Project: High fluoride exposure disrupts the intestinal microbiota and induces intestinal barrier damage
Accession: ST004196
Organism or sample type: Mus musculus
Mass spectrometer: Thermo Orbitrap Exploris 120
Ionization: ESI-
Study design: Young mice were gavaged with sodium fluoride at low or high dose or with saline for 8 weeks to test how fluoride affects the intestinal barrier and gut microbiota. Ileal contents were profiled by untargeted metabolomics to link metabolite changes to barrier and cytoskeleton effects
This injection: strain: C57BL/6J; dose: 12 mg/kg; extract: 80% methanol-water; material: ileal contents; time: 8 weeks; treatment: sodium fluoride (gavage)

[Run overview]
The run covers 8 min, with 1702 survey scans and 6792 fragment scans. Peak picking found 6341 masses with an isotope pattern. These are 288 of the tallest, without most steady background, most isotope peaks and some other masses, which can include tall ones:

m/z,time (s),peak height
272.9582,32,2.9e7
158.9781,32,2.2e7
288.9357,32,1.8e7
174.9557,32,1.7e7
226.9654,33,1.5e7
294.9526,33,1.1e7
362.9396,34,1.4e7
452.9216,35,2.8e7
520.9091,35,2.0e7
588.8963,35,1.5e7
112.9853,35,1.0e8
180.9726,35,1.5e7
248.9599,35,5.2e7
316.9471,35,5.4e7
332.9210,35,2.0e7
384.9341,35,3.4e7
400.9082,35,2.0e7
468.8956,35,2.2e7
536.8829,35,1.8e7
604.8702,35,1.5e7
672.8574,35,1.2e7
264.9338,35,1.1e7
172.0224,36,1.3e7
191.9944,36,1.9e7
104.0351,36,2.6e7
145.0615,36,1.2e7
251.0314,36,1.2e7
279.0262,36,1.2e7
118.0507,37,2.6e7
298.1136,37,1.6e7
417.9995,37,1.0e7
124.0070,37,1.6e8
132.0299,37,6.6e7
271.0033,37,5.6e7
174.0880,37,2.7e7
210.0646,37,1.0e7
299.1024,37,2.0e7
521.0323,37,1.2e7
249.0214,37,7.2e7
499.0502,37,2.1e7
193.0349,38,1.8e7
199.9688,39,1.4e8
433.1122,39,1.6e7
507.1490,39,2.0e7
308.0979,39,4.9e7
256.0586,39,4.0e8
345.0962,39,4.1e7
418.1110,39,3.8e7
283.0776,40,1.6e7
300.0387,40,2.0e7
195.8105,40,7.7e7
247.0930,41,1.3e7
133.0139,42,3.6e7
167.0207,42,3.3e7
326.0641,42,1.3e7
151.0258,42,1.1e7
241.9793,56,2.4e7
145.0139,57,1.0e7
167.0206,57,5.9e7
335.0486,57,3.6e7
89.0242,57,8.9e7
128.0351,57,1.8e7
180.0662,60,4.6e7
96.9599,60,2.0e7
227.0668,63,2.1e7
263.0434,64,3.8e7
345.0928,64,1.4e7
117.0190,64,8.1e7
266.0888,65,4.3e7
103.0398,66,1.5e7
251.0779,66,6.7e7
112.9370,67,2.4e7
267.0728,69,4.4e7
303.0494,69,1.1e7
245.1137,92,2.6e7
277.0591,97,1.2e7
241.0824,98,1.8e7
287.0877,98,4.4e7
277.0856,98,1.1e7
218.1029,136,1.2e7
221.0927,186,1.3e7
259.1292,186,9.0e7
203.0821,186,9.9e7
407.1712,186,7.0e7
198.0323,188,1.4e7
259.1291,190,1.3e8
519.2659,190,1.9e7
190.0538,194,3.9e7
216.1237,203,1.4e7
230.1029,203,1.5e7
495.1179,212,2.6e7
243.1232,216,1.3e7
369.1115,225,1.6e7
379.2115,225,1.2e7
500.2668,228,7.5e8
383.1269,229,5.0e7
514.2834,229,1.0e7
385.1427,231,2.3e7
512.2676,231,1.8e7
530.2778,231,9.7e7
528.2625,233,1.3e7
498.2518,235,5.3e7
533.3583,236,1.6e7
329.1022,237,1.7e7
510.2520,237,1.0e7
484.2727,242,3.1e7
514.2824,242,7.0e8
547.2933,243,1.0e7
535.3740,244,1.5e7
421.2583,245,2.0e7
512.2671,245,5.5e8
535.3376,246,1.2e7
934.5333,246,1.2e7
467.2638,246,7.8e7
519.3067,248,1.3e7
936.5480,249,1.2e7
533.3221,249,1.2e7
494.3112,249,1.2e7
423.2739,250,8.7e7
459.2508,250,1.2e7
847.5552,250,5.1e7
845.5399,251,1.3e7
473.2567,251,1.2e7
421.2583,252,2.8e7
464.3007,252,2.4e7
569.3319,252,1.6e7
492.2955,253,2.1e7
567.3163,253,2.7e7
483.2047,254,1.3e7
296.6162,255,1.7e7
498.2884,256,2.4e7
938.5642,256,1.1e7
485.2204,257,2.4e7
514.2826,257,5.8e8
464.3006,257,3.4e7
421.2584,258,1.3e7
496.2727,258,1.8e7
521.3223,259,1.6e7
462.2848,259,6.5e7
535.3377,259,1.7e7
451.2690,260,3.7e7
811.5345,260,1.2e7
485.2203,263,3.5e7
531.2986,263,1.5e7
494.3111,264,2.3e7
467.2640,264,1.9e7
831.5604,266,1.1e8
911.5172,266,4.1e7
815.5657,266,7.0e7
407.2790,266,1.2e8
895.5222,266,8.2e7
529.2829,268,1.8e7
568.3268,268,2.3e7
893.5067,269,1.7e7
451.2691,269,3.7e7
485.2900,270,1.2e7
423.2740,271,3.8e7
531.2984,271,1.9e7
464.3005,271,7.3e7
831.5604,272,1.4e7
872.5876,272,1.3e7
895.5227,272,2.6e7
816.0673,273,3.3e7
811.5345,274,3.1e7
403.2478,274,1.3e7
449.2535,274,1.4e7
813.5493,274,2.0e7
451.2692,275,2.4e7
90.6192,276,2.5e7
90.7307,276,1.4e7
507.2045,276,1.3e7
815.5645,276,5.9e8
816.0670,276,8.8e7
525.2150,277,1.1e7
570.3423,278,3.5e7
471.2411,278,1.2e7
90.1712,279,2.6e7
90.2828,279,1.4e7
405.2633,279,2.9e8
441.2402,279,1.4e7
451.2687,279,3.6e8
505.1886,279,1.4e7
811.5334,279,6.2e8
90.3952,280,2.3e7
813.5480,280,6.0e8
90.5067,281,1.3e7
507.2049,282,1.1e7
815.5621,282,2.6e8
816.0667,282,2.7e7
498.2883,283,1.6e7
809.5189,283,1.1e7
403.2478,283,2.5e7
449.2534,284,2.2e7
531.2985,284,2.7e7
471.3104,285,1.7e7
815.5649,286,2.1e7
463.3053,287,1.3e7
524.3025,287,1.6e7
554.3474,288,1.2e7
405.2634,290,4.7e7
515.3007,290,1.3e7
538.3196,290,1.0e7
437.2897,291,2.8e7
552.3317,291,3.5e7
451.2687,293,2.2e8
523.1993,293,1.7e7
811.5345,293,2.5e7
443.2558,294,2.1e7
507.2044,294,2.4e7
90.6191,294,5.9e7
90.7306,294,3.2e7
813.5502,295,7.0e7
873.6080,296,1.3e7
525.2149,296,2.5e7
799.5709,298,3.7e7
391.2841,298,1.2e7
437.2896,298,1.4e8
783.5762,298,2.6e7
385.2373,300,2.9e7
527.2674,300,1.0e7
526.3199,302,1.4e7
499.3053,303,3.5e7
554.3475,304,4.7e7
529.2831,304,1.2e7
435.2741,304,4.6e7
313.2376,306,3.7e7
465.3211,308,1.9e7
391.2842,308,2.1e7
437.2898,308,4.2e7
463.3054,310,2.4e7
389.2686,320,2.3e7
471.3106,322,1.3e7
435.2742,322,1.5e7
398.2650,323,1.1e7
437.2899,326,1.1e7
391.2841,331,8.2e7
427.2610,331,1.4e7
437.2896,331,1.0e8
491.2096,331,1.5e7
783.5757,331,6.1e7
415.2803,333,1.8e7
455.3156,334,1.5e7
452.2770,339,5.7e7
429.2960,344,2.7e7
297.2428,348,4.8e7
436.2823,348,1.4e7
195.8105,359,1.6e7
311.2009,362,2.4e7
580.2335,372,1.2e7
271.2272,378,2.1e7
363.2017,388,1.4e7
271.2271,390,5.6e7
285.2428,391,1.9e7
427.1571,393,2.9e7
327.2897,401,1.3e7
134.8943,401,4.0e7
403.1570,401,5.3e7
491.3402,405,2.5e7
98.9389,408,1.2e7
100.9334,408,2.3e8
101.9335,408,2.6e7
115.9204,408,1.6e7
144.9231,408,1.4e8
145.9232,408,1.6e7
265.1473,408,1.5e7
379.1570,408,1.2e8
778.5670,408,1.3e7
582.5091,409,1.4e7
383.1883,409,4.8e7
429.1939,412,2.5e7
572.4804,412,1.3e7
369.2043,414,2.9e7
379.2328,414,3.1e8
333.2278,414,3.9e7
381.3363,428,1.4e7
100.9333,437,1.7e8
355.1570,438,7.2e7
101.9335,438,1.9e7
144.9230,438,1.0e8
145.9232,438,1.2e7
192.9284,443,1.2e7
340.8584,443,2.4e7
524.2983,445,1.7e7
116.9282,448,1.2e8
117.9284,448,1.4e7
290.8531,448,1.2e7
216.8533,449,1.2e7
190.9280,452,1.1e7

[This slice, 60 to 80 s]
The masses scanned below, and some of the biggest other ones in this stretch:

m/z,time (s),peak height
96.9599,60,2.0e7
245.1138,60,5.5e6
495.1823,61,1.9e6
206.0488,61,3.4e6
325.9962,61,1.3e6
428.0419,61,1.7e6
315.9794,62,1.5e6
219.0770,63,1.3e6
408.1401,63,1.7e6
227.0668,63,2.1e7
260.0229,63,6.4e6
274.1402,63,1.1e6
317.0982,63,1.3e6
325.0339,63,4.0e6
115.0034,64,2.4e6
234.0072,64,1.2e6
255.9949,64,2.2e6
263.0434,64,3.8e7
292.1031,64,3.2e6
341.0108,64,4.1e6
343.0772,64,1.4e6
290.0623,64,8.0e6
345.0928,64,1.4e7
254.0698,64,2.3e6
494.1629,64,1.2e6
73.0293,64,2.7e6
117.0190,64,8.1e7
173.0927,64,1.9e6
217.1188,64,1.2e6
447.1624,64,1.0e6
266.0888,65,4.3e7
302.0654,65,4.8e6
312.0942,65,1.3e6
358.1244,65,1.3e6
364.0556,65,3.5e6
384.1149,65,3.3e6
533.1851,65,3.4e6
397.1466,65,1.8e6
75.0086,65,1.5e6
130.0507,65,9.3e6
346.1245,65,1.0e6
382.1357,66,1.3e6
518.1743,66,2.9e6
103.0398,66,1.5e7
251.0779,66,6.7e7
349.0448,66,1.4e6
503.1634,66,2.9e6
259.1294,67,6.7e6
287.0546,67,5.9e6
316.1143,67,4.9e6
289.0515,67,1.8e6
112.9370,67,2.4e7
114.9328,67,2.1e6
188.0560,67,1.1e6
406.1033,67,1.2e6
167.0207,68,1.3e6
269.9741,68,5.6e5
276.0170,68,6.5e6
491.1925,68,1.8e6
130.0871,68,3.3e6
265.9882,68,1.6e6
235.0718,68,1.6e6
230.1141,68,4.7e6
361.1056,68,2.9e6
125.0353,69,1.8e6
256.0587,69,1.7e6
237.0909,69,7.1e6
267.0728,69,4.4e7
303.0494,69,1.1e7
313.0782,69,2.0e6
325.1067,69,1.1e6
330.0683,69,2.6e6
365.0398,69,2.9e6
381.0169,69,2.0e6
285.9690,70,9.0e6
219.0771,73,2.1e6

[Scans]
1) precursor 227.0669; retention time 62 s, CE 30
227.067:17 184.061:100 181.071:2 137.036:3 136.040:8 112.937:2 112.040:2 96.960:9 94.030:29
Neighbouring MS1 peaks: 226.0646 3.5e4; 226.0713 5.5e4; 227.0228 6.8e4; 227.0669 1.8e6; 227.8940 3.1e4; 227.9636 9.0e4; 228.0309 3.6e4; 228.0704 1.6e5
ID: deoxyuridine, C9H12N2O5, [M-H]-, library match (level 2). SMILES O=c1nc(O)ccn1C1CC(O)C(CO)O1. (Nucleosides, nucleotides, and analogues / Pyrimidine nucleosides).
Fragment ions:
- 227.067 C9H11N2O5- precursor
- 184.061 C8H10NO4- (loss of HNCO)
- 137.036 C6H5N2O2- (loss of C3H6O3)
- 136.040 C7H6NO2- (loss of C2H5NO3)
- 112.040 C5H6NO2-
- 94.030 C5H4NO-

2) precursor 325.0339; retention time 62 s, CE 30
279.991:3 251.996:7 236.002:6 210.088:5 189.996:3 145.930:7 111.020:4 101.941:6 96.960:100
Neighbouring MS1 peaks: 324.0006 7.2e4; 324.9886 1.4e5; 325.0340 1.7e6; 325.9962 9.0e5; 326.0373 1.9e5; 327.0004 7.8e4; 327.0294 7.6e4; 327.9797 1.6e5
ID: Best ion formula, uncertain: C9H13N2O9S-.
Ranked candidates for C9H14N2O9S [M-H]-:
- 12% O=C1CCN(C2OC(COS(=O)(=O)O)C(O)C2O)C(=O)N1 (in silico)
- 88% other
Fragment ions:
- 111.020 C4H3N2O2-
- 96.960 HO4S-

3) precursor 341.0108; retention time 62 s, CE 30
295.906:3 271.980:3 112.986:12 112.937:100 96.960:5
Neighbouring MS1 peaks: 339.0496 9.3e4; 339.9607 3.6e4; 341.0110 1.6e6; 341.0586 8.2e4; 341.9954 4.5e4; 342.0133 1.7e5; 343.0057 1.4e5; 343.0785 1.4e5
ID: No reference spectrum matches. Ranked ion formulas (unconfirmed): C9H13N2O8S2- 0.31.

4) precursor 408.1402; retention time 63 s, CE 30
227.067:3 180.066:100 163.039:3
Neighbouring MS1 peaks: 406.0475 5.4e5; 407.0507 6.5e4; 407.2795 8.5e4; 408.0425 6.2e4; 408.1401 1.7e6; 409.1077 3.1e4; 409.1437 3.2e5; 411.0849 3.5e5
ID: Best ion formula, uncertain: C18H22N3O8-.
Fragment ions:
- 180.066 C9H10NO3-

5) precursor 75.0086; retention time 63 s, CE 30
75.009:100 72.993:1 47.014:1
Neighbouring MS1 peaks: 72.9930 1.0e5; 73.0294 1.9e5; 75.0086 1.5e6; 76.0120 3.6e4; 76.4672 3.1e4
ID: Best ion formula, uncertain: C2H3O3-. Possibly formed in the source.
Fragment ions:
- 75.009 C2H3O3- precursor
- 47.014 CH3O2- (loss of CO)

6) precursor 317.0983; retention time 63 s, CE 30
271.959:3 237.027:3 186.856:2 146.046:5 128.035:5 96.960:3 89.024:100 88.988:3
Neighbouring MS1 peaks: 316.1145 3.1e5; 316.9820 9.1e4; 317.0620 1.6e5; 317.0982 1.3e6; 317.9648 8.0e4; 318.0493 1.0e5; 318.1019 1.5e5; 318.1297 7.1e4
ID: Best ion formula, uncertain: C12H17N2O8-.
Fragment ions:
- 146.046 C5H8NO4-
- 128.035 C5H6NO3-
- 89.024 C3H5O3-

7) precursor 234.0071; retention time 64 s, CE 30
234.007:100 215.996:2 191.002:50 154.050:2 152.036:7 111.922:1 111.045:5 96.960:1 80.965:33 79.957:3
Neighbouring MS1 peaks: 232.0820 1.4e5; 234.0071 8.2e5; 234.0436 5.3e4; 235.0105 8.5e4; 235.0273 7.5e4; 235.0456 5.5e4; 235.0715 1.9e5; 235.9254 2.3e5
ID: The ion is best explained as C7H8NO6S-.
Fragment ions:
- 234.007 C7H8NO6S- precursor
- 215.996 C7H6NO5S- (loss of H2O)
- 191.002 C6H7O5S- (loss of HNCO)
- 154.050 C7H8NO3- (loss of SO3)
- 152.036 C7H6NO3- (loss of H2O3S)
- 111.045 C6H7O2-
- 80.965 HO3S-

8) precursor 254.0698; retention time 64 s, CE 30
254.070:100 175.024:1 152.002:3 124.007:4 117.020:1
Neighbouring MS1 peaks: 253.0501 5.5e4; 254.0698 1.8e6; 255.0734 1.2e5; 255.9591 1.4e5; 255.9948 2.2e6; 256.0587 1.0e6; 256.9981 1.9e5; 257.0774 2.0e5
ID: [M-H]- of C8H17NO6S, probably CC(C)(CO)C(O)C(=O)NCCS(=O)(=O)O. Class: Fatty Acyls.
Ranked candidates for C8H17NO6S [M-H]-:
- 76% CC(C)(CO)C(O)C(=O)NCCS(=O)(=O)O
- 24% other
Fragment ions:
- 254.070 C8H16NO6S- precursor
- 175.024 C6H7O6-
- 152.002 C3H6NO4S-
- 124.007 C2H6NO3S- taurine
- 117.020 C4H5O4-

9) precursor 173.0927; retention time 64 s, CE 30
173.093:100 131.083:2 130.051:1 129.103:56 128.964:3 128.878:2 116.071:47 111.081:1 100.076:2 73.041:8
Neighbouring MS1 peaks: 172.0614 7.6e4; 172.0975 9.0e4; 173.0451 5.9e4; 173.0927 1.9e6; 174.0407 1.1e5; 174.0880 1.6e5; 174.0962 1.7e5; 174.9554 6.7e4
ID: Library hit: Gly-Val; C7H14N2O3; [M-H]-; CC(C)C(N=C(O)CN)C(=O)O. (Carboxylic acids and derivatives).
Fragment ions:
- 173.093 C7H13N2O3- precursor
- 129.103 C6H13N2O- (loss of CO2)
- 116.071 C5H10NO2- (loss of C2H3NO)
- 100.076 C5H10NO- (loss of C2H3NO2)
- 73.041 C2H5N2O-

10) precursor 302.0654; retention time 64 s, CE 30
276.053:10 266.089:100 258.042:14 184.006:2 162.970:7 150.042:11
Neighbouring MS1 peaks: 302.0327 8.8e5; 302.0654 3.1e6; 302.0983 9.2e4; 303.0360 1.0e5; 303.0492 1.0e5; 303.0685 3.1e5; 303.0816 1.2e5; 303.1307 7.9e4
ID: The ion is C10H13ClN5O4-. Class: Purine nucleosides.
Fragment ions:
- 266.089 C10H12N5O4- (loss of HCl)
- 150.042 C5H4N5O-

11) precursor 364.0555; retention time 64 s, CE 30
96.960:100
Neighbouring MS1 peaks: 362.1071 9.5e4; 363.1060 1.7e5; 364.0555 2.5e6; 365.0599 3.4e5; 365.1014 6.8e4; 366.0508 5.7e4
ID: Reads as inorganic or metal-containing ion. This scan alone may not settle the call.

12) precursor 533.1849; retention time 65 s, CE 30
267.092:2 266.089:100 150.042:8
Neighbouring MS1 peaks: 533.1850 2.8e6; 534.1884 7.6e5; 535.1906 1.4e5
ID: Appears at about the same time as scan 10, and the two masses fit one molecule, C10H13N5O4, as [M+Cl]- there and [2M-H]- here. That would make the ion C20H25N10O8-.
Fragment ions:
- 266.089 C10H12N5O4-
- 150.042 C5H4N5O-

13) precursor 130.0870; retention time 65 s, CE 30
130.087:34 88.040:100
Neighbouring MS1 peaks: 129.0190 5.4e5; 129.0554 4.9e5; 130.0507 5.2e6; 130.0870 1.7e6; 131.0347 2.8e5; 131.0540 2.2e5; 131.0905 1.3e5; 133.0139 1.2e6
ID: C6H12NO2-; most likely C6H13NO2 as [M-H]-. No structure assigned. The spectrum may be mixed.
Fragment ions:
- 130.087 C6H12NO2- precursor
- 88.040 C3H6NO2- (loss of C3H6)

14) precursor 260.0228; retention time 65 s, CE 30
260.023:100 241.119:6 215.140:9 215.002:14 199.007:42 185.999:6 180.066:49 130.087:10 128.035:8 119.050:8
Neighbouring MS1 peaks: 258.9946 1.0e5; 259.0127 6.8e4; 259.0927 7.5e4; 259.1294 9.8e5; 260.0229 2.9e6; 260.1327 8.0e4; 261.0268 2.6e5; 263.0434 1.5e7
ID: [M-H]- of C9H11NO6S, probably tyrosine O-sulfate, NC(Cc1ccc(OS(=O)(=O)O)cc1)C(=O)O.
Ranked candidates for C9H11NO6S [M-H]-:
- 75% tyrosine O-sulfate, NC(Cc1ccc(OS(=O)(=O)O)cc1)C(=O)O
- 25% other
Fragment ions:
- 260.023 C9H10NO6S- precursor
- 215.002 C8H7O5S- (loss of CH3NO)
- 199.007 C8H7O4S- (loss of CH3NO2)
- 185.999 C7H6O4S-•
- 180.066 C9H10NO3- from *Oc1ccc(CC(N)C(=O)O)cc1
- 128.035 C5H6NO3-
- 119.050 C8H7O-

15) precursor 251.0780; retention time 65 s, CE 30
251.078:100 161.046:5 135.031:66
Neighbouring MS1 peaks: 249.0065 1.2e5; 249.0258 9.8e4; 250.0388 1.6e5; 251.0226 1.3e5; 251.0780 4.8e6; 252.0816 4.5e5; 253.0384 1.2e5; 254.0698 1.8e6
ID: [M-H]- of C10H12N4O4, probably Deoxyinosine, O=c1[nH]cnc2c1ncn2C1CC(O)C(CO)O1. Class: Purine nucleosides.
Ranked candidates for C10H12N4O4 [M-H]-:
- 75% Deoxyinosine, O=c1[nH]cnc2c1ncn2C1CC(O)C(CO)O1
- 25% other
Fragment ions:
- 251.078 C10H11N4O4- precursor
- 161.046 C7H5N4O- (loss of C3H6O3)
- 135.031 C5H3N4O- from *n1cnc2c(=O)[nH]cnc21

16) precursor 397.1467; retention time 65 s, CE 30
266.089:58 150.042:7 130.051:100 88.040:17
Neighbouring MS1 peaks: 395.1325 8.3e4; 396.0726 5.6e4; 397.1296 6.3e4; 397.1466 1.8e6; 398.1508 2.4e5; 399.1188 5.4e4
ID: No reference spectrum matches. Formula: undetermined.

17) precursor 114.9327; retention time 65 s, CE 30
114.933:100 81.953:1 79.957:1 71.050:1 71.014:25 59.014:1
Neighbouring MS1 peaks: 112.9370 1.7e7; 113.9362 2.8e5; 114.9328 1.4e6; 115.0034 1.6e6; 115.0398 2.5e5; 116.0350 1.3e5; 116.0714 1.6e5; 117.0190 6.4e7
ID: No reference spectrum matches. Formula: undetermined. The spectrum may be mixed.

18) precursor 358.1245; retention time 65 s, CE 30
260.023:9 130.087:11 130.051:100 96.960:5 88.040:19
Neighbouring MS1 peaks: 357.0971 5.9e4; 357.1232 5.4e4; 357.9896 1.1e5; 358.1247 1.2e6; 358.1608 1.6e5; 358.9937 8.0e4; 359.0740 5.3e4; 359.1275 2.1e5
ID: Best ion formula, uncertain: C14H20N3O8-. This ion alone may not settle the call.
Fragment ions:
- 130.087 C6H12NO2-
- 130.051 C5H8NO3-
- 88.040 C3H6NO2-

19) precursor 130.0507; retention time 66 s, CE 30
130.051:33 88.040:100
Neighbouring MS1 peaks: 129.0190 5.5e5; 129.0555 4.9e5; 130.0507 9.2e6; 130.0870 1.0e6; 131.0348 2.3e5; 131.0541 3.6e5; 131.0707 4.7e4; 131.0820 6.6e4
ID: The ion is C5H8NO3-. Class: Carboxylic acids and derivatives. Possibly formed in the source.
Fragment ions:
- 130.051 C5H8NO3- precursor
- 88.040 C3H6NO2- (loss of C2H2O)

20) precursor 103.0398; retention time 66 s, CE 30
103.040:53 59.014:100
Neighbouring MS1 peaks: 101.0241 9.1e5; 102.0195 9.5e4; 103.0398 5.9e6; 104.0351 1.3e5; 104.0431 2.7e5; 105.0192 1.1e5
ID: The ion is C4H7O3-. This scan alone may not settle the call.
Fragment ions:
- 103.040 C4H7O3- precursor
- 59.014 C2H3O2- (loss of C2H4O)

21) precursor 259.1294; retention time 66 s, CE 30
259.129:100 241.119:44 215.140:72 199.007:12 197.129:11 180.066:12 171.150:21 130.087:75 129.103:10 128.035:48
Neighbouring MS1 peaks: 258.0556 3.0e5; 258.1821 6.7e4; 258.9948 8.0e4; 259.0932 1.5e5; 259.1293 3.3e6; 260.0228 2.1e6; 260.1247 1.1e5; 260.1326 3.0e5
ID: Tentatively Leu-Glu, CC(C)CC(N)C(=O)NC(CCC(=O)O)C(=O)O or a related isomer (C11H20N2O5, [M-H]-). Class: Carboxylic acids and derivatives.
Ranked candidates for C11H20N2O5 [M-H]-:
- 10% Leu-Glu, CC(C)CC(N)C(=O)NC(CCC(=O)O)C(=O)O
- 7% Isoleucylglutamate, CCC(C)C(N)C(=O)NC(CCC(=O)O)C(=O)O
- 83% other
Fragment ions:
- 259.129 C11H19N2O5- precursor
- 241.119 C11H17N2O4- (loss of H2O)
- 215.140 C10H19N2O3- (loss of CO2)
- 197.129 C10H17N2O2- (loss of CH2O3)
- 180.066 C9H10NO3-
- 171.150 C9H19N2O- (loss of C2O4)
- 130.087 C6H12NO2-
- 129.103 C6H13N2O-
- 128.035 C5H6NO3-

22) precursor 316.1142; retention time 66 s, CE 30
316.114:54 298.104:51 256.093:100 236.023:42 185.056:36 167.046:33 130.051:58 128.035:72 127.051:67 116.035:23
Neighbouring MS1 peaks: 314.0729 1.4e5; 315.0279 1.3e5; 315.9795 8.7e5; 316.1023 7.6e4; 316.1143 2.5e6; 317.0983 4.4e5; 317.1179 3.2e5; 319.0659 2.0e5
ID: The ion is C12H18N3O7-. Class: Carboxylic acids and derivatives.
Fragment ions:
- 316.114 C12H18N3O7- precursor
- 298.104 C12H16N3O6- (loss of H2O)
- 256.093 C10H14N3O5- (loss of C2H4O2)
- 185.056 C7H9N2O4-
- 167.046 C7H7N2O3-
- 130.051 C5H8NO3-
- 128.035 C5H6NO3-
- 127.051 C5H7N2O2-
- 116.035 C4H6NO3-

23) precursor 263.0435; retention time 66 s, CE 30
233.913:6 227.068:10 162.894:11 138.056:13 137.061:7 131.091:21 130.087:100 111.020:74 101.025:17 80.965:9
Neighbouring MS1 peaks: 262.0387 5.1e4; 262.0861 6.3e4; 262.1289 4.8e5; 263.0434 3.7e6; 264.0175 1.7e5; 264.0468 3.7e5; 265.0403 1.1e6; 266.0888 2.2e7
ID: Elutes with scan 1, and together they fit one molecule, C9H12N2O5, as [M-H]- there and [M+Cl]- here. [M+Cl]- of C9H12N2O5; best candidate, uncertain: deoxyuridine, O=c1ccn(C2CC(O)C(CO)O2)c(=O)[nH]1. Class: Pyrimidine nucleosides.
Ranked candidates for C9H12N2O5 [M+Cl]-:
- 69% deoxyuridine, O=c1ccn(C2CC(O)C(CO)O2)c(=O)[nH]1
- 4% O=c1ccn(C2COC(CO)C2O)c(=O)[nH]1
- 3% CC1OC(n2ccc(=O)[nH]c2=O)C(O)C1O
- 24% other
Fragment ions:
- 227.068 C9H11N2O5- (loss of HCl)
- 138.056 C7H8NO2-
- 137.061 C8H9O2-
- 130.087 C6H12NO2-
- 111.020 C4H3N2O2-
- 101.025 C4H5O3-

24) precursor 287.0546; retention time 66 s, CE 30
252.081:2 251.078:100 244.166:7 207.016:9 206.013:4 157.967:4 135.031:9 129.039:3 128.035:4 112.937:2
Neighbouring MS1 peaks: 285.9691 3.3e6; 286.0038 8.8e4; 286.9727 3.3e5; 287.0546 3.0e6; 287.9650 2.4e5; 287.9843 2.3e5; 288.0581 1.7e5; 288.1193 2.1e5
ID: Elutes with scan 15, and the two masses fit one molecule, C10H12N4O4, as [M-H]- there and [M+Cl]- here. [M+Cl]- of C10H12N4O4, probably Deoxyinosine, O=c1[nH]cnc2c1ncn2C1CC(O)C(CO)O1. Class: Purine nucleosides.
Ranked candidates for C10H12N4O4 [M+Cl]-:
- 86% Deoxyinosine, O=c1[nH]cnc2c1ncn2C1CC(O)C(CO)O1
- 4% 1-[4-hydroxy-5-(hydroxymethyl)oxolan-2-yl]-7H-purin-6-one, O=c1c2[nH]cnc2ncn1C1CC(O)C(CO)O1
- 10% other
Fragment ions:
- 251.078 C10H11N4O4- (loss of HCl)
- 206.013 C9H5ClN3O-
- 135.031 C5H3N4O- from *n1cnc2c(=O)[nH]cnc21
- 128.035 C5H6NO3-

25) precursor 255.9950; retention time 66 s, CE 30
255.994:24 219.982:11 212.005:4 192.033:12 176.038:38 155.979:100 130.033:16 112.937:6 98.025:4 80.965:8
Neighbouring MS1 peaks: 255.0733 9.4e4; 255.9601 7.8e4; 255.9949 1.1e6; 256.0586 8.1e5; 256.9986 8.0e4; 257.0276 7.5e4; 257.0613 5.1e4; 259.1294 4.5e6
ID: C6H10NO6S2-; most likely C6H11NO6S2 as [M-H]-. No structure assigned.
Fragment ions:
- 255.994 C6H10NO6S2- precursor
- 212.005 C5H10NO4S2- (loss of CO2)
- 192.033 C6H10NO4S- (loss of O2S)
- 176.038 C6H10NO3S- (loss of SO3)
- 155.979 C2H6NO3S2-
- 130.033 C5H8NOS-
- 112.937 HO3S2-
- 98.025 C4H4NO2-
- 80.965 HO3S-

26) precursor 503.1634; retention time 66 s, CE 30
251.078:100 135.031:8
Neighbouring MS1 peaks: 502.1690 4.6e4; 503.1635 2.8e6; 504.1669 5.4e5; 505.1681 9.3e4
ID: Appears at about the same time as scan 15, and together they fit one molecule, C10H12N4O4, as [M-H]- there and [2M-H]- here. That would make the ion C20H23N8O8-.
Fragment ions:
- 251.078 C10H11N4O4-
- 135.031 C5H3N4O-

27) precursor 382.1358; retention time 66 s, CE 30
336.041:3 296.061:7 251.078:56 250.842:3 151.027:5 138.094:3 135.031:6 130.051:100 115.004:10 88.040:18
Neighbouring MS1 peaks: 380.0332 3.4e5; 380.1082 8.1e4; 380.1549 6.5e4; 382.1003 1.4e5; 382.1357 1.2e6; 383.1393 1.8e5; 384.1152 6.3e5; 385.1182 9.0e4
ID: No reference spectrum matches. Formula: undetermined.

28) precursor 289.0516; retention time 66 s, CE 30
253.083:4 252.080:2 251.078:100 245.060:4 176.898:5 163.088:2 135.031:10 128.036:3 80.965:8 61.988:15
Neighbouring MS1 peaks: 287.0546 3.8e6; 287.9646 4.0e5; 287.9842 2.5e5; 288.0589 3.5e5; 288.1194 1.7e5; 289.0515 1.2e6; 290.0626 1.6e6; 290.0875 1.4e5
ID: The ion is C10H12ClN4O4-. What was isolated is the M+2 isotope of that ion.

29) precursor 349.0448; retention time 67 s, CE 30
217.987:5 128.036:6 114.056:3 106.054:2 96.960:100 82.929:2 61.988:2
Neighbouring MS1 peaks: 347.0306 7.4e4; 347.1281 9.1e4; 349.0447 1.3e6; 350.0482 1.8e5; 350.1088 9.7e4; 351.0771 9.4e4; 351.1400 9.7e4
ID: Reads as inorganic or metal-containing ion.

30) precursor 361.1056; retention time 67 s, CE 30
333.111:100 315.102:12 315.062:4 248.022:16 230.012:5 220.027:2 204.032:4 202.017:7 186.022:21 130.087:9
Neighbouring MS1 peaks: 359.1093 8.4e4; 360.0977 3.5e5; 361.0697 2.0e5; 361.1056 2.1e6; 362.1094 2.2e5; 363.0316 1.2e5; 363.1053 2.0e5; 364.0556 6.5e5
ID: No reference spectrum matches. Formula: undetermined. Mass differences fit CO to 333.111.

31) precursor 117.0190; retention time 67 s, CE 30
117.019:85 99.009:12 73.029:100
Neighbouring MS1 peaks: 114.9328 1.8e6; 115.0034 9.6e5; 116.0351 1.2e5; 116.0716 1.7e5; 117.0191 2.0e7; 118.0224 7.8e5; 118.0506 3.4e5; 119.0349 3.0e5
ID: The ion is C4H5O4-.
Fragment ions:
- 117.019 C4H5O4- precursor
- 99.009 C4H3O3- (loss of H2O)
- 73.029 C3H5O2- (loss of CO2)

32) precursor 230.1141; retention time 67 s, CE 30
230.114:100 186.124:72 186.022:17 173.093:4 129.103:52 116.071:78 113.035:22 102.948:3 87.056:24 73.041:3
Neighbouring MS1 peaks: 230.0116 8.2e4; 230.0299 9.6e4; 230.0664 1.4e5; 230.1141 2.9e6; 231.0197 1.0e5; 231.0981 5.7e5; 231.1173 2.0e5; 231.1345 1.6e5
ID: The ion is C9H16N3O4-. Class: Carboxylic acids and derivatives.
Fragment ions:
- 230.114 C9H16N3O4- precursor
- 186.124 C8H16N3O2- (loss of CO2)
- 173.093 C7H13N2O3- (loss of C2H3NO)
- 129.103 C6H13N2O-
- 116.071 C5H10NO2-
- 113.035 C4H5N2O2-
- 87.056 C3H7N2O-
- 73.041 C2H5N2O-

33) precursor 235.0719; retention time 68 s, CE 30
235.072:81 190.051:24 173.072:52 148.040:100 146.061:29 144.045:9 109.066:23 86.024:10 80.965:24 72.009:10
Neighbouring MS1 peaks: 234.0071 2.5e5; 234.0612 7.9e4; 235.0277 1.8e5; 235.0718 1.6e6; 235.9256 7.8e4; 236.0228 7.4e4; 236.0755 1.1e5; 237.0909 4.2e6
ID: C11H11N2O4-; most likely C11H12N2O4 as [M-H]-. No structure assigned.
Ranked candidates for C11H12N2O4 [M-H]-:
- 35% Formylkynurenine, NC(CC(=O)c1ccccc1NC=O)C(=O)O
- 24% 3-(3-hydroxy-2-oxo-2,3-dihydro-1H-indol-3-yl)-alanine, NC(CC1(O)C(=O)Nc2ccccc21)C(=O)O
- 10% 2-amino-3-(1-hydroxy-2-oxo-3H-indol-3-yl)propanoic acid, NC(CC1C(=O)N(O)c2ccccc21)C(=O)O
- 9% O=C(O)C1CC2(O)c3ccccc3NC2(O)N1
- 8% O=C(O)C1CC2c3ccccc3N(O)C2(O)N1
- 14% other
Fragment ions:
- 235.072 C11H11N2O4- precursor
- 190.051 C10H8NO3- (loss of CH3NO)
- 173.072 C10H9N2O- (loss of CH2O3)
- 148.040 C8H6NO2- (loss of C3H5NO2)
- 146.061 C9H8NO- (loss of C2H3NO3)
- 144.045 C9H6NO- (loss of C2H5NO3)
- 109.066 C7H9O-
- 86.024 C3H4NO2-
- 72.009 C2H2NO2-

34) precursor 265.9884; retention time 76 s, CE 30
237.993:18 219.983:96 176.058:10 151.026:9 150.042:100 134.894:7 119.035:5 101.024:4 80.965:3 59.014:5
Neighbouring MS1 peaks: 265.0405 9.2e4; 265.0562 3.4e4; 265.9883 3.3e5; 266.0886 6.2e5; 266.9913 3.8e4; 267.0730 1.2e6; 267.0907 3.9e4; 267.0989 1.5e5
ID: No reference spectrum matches. Formula: undetermined. Mass differences fit CH2O2 to 219.983. The spectrum may be mixed.

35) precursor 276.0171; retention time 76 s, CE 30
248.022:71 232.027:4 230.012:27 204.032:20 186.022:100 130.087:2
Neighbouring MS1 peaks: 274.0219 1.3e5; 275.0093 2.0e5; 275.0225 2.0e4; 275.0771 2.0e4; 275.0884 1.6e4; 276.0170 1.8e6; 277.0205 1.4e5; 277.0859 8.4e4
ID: Best ion formula, uncertain: C9H10NO7S-.
Fragment ions:
- 248.022 C8H10NO6S- (loss of CO)
- 232.027 C8H10NO5S- (loss of CO2)
- 230.012 C8H8NO5S- (loss of CH2O2)
- 204.032 C7H10NO4S- (loss of C2O3)
- 186.022 C7H8NO3S- (loss of C2H2O4)

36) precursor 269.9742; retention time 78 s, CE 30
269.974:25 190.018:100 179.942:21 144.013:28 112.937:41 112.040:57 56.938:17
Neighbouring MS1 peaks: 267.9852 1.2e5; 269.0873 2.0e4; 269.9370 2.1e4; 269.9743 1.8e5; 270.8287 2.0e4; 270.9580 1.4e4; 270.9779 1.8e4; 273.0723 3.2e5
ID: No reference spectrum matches. Ranked ion formulas (unconfirmed): C6H8NO7S2- 0.78. Top candidate: [M-H]- of C6H9NO7S2. If C6H8NO7S2-: fragment formulas: 190.018 C6H8NO4S-, 179.942 C3H2NO4S2-, 144.013 C5H6NO2S-, 112.937 HO3S2-, 112.040 C5H6NO2-. Mass differences fit SO3 to 190.018.

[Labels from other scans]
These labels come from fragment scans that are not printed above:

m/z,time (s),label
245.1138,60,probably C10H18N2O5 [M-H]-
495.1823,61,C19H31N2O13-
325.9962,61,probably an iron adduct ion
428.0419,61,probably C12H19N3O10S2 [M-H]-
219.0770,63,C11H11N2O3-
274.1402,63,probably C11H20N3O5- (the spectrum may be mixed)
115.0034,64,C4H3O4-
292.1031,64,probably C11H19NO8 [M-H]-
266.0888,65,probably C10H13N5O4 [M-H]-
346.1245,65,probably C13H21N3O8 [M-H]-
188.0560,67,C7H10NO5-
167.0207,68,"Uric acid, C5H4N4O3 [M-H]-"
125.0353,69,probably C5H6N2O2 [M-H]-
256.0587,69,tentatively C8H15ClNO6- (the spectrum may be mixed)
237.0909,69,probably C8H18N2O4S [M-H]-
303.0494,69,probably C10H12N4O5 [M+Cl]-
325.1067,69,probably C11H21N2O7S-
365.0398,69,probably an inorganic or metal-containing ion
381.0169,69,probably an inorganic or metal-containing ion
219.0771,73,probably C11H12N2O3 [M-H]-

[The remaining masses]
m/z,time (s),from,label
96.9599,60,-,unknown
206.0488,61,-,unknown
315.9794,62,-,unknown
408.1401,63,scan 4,tentatively C18H22N3O8-
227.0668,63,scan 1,"putatively deoxyuridine, C9H12N2O5 [M-H]-"
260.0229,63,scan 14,"likely tyrosine O-sulfate, C9H11NO6S [M-H]-"
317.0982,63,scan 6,tentatively C12H17N2O8-
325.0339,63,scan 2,tentatively C9H13N2O9S-
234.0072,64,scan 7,C7H8NO6S-
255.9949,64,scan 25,probably C6H11NO6S2 [M-H]-
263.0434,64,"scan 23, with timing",probably [M+Cl]- of the molecule that gives 227.0668 (putatively deoxyuridine)
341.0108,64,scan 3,unknown
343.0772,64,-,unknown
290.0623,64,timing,probably [M+NO3]- of the molecule that gives 227.0668 (putatively deoxyuridine)
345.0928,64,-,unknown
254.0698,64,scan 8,"likely CC(C)(CO)C(O)C(=O)NCCS(=O)(=O)O, C8H17NO6S [M-H]-"
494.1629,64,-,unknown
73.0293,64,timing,probably an in-source fragment of the molecule that gives 117.0190 (C4H5O4-)
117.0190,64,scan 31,C4H5O4-
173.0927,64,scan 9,"putatively Gly-Val, C7H14N2O3 [M-H]-"
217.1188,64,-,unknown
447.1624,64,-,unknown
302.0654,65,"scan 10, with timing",probably [M+Cl]- of the molecule that gives 266.0888 (C10H13N5O4)
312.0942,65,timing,probably [M+HCOO]- of the molecule that gives 266.0888 (C10H13N5O4)
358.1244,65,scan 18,tentatively C14H20N3O8-
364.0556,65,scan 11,probably an inorganic or metal-containing ion
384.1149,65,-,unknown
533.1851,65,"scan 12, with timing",probably [2M-H]- of the molecule that gives 266.0888 (C10H13N5O4)
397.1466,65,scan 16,unknown
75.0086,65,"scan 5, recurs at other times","tentatively C2H3O3- (perhaps background, or a peak's tail)"
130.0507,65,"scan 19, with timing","C5H8NO3-, probably an in-source fragment of the molecule that gives 316.1143 (C12H18N3O7-)"
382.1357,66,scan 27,unknown
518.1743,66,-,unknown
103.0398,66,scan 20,probably C4H7O3-
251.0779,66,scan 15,"likely Deoxyinosine, C10H12N4O4 [M-H]-"
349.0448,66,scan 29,probably an inorganic or metal-containing ion
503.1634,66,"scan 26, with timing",probably [2M-H]- of the molecule that gives 251.0779 (likely Deoxyinosine)
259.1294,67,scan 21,"tentatively Leu-Glu or an isomer, C11H20N2O5 [M-H]-"
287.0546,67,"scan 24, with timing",probably [M+Cl]- of the molecule that gives 251.0779 (likely Deoxyinosine)
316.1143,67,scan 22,C12H18N3O7-
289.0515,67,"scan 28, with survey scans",probably an isotope peak of 287.0546
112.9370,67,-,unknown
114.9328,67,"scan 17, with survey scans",probably an isotope peak of 112.9370
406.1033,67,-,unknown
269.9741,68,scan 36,unknown
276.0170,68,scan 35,tentatively C9H10NO7S-
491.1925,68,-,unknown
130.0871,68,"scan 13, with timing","C6H12NO2-, probably an in-source fragment of the molecule that gives 259.1294 (tentatively Leu-Glu or an isomer)"
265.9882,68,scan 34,unknown
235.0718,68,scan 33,probably C11H12N2O4 [M-H]-
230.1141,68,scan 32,C9H16N3O4-
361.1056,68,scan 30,unknown
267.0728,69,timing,probably [M-H]- of the molecule that gives 303.0494 (C10H12N4O5)
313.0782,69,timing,probably [M+HCOO]- of the molecule that gives 303.0494 (C10H12N4O5)
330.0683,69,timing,probably [M+NO3]- of the molecule that gives 303.0494 (C10H12N4O5)
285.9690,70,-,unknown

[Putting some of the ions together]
- At 63 s, 3 masses probably come from one molecule, putatively deoxyuridine (C9H12N2O5): 227.0668 [M-H]-, 263.0434 [M+Cl]- and 290.0623 [M+NO3]-.
- At 65 s, 4 masses probably come from one molecule, C10H13N5O4: 266.0888 [M-H]-, 312.0942 [M+HCOO]-, 302.0654 [M+Cl]- and 533.1851 [2M-H]-.
- At 66 s, 3 masses probably come from one molecule, likely Deoxyinosine (C10H12N4O4): 251.0779 [M-H]-, 287.0546 [M+Cl]- and 503.1634 [2M-H]-.
- At 67 s, 2 masses probably come from one molecule, tentatively Leu-Glu or an isomer (C11H20N2O5): 259.1294 [M-H]- and 130.0871 fragment.
- At 69 s, 4 masses probably come from one molecule, C10H12N4O5: 303.0494 [M+Cl]-, 267.0728 [M-H]-, 313.0782 [M+HCOO]- and 330.0683 [M+NO3]-.